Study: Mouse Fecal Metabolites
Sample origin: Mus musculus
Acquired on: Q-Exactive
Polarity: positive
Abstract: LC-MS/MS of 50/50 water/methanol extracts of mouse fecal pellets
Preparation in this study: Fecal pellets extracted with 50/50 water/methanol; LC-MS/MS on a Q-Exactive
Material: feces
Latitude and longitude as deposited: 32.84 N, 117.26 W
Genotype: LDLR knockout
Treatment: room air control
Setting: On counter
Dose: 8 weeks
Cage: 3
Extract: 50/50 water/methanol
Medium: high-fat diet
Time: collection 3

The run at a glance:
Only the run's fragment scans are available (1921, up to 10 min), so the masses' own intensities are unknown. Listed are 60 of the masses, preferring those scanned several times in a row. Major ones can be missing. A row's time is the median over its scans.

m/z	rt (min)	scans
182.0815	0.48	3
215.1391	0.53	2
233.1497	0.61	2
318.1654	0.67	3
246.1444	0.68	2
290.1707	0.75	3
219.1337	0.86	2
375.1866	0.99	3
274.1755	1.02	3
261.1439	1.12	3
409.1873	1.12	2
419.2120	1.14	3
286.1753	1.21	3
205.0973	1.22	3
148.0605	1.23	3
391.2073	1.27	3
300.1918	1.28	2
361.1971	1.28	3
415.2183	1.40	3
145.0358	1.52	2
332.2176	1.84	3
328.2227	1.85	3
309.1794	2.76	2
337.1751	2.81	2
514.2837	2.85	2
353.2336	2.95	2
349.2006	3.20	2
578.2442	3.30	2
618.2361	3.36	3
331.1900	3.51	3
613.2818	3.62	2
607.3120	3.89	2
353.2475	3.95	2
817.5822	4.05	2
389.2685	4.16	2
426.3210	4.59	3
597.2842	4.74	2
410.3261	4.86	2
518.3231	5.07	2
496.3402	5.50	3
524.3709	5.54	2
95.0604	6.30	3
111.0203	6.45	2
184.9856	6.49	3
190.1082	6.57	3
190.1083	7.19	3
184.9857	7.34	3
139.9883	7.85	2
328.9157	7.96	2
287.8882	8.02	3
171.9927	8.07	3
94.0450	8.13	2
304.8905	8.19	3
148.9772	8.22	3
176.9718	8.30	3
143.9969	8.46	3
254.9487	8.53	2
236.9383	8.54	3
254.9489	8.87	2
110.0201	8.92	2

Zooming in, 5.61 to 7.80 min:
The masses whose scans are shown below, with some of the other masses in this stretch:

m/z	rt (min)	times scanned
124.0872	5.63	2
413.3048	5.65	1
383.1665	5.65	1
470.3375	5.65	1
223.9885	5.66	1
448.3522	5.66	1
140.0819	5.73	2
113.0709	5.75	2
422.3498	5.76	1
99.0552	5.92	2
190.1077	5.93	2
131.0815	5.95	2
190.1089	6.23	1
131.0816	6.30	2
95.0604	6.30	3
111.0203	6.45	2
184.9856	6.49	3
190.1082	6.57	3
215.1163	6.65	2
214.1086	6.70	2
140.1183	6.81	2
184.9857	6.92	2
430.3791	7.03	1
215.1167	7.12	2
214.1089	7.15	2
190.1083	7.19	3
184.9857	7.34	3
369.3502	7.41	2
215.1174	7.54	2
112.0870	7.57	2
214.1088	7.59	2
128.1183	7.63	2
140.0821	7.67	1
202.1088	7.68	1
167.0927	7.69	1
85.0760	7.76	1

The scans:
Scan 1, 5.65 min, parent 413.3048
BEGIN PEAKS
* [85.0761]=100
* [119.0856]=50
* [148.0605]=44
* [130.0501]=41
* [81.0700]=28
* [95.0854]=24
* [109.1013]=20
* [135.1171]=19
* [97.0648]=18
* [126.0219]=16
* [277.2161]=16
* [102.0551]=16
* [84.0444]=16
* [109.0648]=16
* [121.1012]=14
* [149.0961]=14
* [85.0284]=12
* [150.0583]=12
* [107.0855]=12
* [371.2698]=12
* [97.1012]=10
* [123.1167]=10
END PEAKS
Ion formula probably C27H41O3+. A better scan would help confirm this.

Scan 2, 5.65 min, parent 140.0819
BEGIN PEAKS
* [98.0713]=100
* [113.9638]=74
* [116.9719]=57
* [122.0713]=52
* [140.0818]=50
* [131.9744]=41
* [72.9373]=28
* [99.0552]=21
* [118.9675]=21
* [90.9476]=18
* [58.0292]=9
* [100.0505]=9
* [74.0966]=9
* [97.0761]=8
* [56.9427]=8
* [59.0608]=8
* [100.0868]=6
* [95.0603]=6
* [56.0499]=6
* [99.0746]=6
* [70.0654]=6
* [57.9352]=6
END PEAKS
Ion C6H10N3O+, likely [M+H]+ of C6H9N3O; structure open.

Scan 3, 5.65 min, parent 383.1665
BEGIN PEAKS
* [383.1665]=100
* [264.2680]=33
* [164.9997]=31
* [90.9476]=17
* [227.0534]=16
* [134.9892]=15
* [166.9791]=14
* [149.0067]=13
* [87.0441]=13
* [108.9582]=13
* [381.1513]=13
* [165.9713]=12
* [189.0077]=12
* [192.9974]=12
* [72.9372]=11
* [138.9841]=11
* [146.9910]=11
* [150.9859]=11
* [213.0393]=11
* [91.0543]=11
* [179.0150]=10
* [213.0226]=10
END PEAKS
Likely iron adduct ion: FeC14H35N2O4S+.

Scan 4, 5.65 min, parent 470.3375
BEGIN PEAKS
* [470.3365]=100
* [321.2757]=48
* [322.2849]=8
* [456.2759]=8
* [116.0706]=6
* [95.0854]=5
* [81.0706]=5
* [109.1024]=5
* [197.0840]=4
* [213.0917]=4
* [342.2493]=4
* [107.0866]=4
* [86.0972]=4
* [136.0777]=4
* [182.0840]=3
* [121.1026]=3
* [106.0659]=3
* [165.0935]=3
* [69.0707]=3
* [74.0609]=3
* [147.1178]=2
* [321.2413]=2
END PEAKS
By mass alone: 147.1178 C11H15+, 116.0706 C5H10NO2+, 107.0866 C8H11+, 106.0659 C7H8N+, 95.0854 C7H11+, 86.0972 C5H12N+, 81.0706 C6H9+, 74.0609 C3H8NO+, 69.0707 C5H9+.

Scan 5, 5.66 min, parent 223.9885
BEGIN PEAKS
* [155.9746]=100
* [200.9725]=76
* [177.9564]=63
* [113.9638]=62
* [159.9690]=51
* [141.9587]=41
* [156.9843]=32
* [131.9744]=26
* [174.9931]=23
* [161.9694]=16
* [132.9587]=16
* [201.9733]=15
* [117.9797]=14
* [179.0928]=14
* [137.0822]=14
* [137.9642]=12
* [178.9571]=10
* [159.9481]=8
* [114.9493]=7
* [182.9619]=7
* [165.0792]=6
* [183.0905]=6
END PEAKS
Likely inorganic or metal-containing ion.

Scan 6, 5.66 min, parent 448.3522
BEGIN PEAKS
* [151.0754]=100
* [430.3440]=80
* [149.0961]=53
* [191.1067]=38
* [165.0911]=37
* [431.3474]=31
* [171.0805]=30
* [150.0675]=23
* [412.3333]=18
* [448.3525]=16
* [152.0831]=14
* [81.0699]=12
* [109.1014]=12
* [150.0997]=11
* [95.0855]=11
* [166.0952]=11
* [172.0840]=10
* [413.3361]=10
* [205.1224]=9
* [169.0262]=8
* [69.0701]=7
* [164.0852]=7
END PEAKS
Ion formula probably C28H47O4+. What was isolated is the M+1 isotope of that ion.

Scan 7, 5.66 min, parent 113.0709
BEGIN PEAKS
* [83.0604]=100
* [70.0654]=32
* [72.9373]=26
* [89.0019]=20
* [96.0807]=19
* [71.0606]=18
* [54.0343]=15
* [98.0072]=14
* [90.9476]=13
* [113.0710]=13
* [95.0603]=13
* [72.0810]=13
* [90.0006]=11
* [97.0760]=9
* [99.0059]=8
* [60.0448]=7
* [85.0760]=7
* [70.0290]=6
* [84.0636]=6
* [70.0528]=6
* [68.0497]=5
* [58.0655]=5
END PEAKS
Ion C5H9N2O+, likely [M+H]+ of C5H8N2O; structure open.
Peak formulas, by exact mass: 113.0710 = C5H9N2O+ (precursor); 95.0603 = C5H7N2+ loss of H2O; 85.0760 = C4H9N2+ loss of CO; 83.0604 = C4H7N2+ loss of CH2O; 71.0606 = C3H7N2+ loss of C2H2O; 70.0654 = C4H8N+ loss of HNCO; 70.0290 = C3H4NO+ loss of C2H5N; 68.0497 = C4H6N+ loss of CH3NO; 60.0448 = C2H6NO+ loss of C3H3N; 58.0655 = C3H8N+ loss of C2HNO; 54.0343 = C3H4N+ loss of C2H5NO

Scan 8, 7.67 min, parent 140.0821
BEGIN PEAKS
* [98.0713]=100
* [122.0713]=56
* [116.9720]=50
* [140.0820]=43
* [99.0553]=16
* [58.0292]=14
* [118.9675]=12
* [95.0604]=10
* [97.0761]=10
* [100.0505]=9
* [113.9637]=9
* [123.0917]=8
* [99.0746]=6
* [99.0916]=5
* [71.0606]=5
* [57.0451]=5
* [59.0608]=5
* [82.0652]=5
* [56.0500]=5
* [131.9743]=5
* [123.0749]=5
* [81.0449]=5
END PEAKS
Ion C6H10N3O+, likely [M+H]+ of C6H9N3O; structure open. Class: Organonitrogen compounds.
Peak formulas, by exact mass: 140.0820 = C6H10N3O+ (precursor); 122.0713 = C6H8N3+ loss of H2O; 100.0505 = C3H6N3O+ loss of C3H4; 99.0553 = C4H7N2O+ loss of C2H3N; 98.0713 = C4H8N3+ loss of C2H2O; 97.0761 = C5H9N2+ loss of HNCO; 95.0604 = C5H7N2+ loss of CH3NO; 82.0652 = C5H8N+ loss of CH2N2O; 81.0449 = C4H5N2+ loss of C2H5NO; 71.0606 = C3H7N2+ loss of C3H3NO; 59.0608 = C2H7N2+ loss of C4H3NO; 58.0292 = C2H4NO+ loss of C4H6N2; 57.0451 = C2H5N2+ loss of C4H5NO; 56.0500 = C3H6N+ loss of C3H4N2O
Structure candidates, most likely first: N-(1-methylpyrazol-4-yl)acetamide, CC(=O)Nc1cnn(C)c1 as [M+H]+: 7%; N-(3-methyl-1H-imidazol-3-ium-5-yl)acetamide, CC(=O)Nc1c[n+](C)c[nH]1 as [M+H]+: 4%; other: 89%

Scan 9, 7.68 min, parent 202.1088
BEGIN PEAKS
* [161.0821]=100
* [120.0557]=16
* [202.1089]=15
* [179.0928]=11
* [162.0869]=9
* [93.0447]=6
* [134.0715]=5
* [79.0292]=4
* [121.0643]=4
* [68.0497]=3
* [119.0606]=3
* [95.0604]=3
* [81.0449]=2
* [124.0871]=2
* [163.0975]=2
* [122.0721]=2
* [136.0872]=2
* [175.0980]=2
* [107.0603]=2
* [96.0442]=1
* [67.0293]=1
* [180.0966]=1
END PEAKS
The ion is C10H12N5+.
Peak formulas, by exact mass: 202.1089 = C10H12N5+ (precursor); 161.0821 = C8H9N4+ loss of C2H3N; 134.0715 = C7H8N3+ loss of C3H4N2; 120.0557 = C6H6N3+ loss of C4H6N2; 93.0447 = C5H5N2+; 79.0292 = C4H3N2+

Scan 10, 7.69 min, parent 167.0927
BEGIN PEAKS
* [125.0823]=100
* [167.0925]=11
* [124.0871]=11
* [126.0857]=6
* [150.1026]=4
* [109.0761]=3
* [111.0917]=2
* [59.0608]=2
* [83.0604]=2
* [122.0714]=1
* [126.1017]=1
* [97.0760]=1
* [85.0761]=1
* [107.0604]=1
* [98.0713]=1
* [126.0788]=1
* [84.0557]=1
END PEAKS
Ion C7H11N4O+, likely [M+H]+ of C7H10N4O; structure open. Class: Organonitrogen compounds.
Peak formulas, by exact mass: 167.0925 = C7H11N4O+ (precursor); 125.0823 = C5H9N4+ loss of C2H2O; 124.0871 = C6H10N3+ loss of HNCO
Structure candidates for C7H10N4O [M+H]+, most likely first: CC(=O)Nc1nc(C)nc(C)n1 (in silico): 6%; CC(=O)Nc1nnc(C)c(C)n1 (in silico): 5%; N-[6-(methylamino)pyrimidin-4-yl]acetamide, CNc1cc(NC(C)=O)ncn1: 4%; other: 85%

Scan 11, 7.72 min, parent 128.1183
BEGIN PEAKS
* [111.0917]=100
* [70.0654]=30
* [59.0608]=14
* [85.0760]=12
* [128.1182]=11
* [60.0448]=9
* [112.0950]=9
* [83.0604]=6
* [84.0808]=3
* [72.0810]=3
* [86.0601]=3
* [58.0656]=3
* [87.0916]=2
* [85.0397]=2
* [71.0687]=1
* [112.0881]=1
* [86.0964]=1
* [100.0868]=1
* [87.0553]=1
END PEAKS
The ion is C6H14N3+.
Peak formulas, by exact mass: 128.1182 = C6H14N3+ (precursor); 111.0917 = C6H11N2+ loss of NH3; 85.0760 = C4H9N2+ loss of C2H5N; 83.0604 = C4H7N2+ loss of C2H7N; 70.0654 = C4H8N+ loss of C2H6N2; 59.0608 = C2H7N2+ loss of C4H7N
Structure candidates for C6H13N3 [M+H]+, most likely first: 2-(2-methyl-4,5-dihydroimidazol-1-yl)ethanamine, CC1=NCCN1CCN: 10%; other: 90%

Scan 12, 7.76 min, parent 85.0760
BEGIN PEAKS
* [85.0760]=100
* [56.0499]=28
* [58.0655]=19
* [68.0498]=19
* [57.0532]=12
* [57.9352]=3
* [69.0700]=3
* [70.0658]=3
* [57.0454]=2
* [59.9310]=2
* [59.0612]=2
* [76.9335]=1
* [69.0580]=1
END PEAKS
The ion is C4H9N2+.
Peak formulas, by exact mass: 85.0760 = C4H9N2+ (precursor); 68.0498 = C4H6N+ loss of NH3; 59.0612 = C2H7N2+ loss of C2H2; 58.0655 = C3H8N+ loss of HCN; 57.0454 = C2H5N2+ loss of C2H4; 56.0499 = C3H6N+ loss of CH3N

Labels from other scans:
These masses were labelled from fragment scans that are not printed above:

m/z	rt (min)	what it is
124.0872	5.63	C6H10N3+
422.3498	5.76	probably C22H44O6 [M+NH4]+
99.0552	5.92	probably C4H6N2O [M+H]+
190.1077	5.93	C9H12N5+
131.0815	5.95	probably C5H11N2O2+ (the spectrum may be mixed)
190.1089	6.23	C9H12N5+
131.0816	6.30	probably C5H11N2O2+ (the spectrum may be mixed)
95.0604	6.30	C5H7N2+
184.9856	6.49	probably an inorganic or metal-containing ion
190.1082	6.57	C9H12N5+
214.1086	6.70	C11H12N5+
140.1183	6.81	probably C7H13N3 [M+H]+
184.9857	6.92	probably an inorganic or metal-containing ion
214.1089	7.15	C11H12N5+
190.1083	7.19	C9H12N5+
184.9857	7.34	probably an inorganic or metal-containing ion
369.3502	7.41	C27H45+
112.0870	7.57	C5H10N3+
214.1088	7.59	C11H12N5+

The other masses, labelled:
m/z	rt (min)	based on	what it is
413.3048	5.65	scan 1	tentatively C27H41O3+
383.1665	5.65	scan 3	probably an iron adduct ion
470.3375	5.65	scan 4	no label
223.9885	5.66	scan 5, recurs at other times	probably an inorganic or metal-containing ion (perhaps background, or a peak's tail)
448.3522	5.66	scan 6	perhaps an isotope peak of C28H47O4+
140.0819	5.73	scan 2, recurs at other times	probably C6H9N3O [M+H]+ (perhaps background, or a peak's tail)
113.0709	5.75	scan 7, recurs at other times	probably C5H8N2O [M+H]+ (perhaps background, or a peak's tail)
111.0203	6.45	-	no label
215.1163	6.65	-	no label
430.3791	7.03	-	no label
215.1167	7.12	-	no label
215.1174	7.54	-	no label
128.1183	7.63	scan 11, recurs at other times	C6H14N3+ (perhaps background, or a peak's tail)
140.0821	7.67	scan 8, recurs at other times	probably C6H9N3O [M+H]+ (perhaps background, or a peak's tail)
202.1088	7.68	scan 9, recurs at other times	C10H12N5+ (perhaps background, or a peak's tail)
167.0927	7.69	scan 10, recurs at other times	probably C7H10N4O [M+H]+ (perhaps background, or a peak's tail)
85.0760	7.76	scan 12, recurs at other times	C4H9N2+ (perhaps background, or a peak's tail)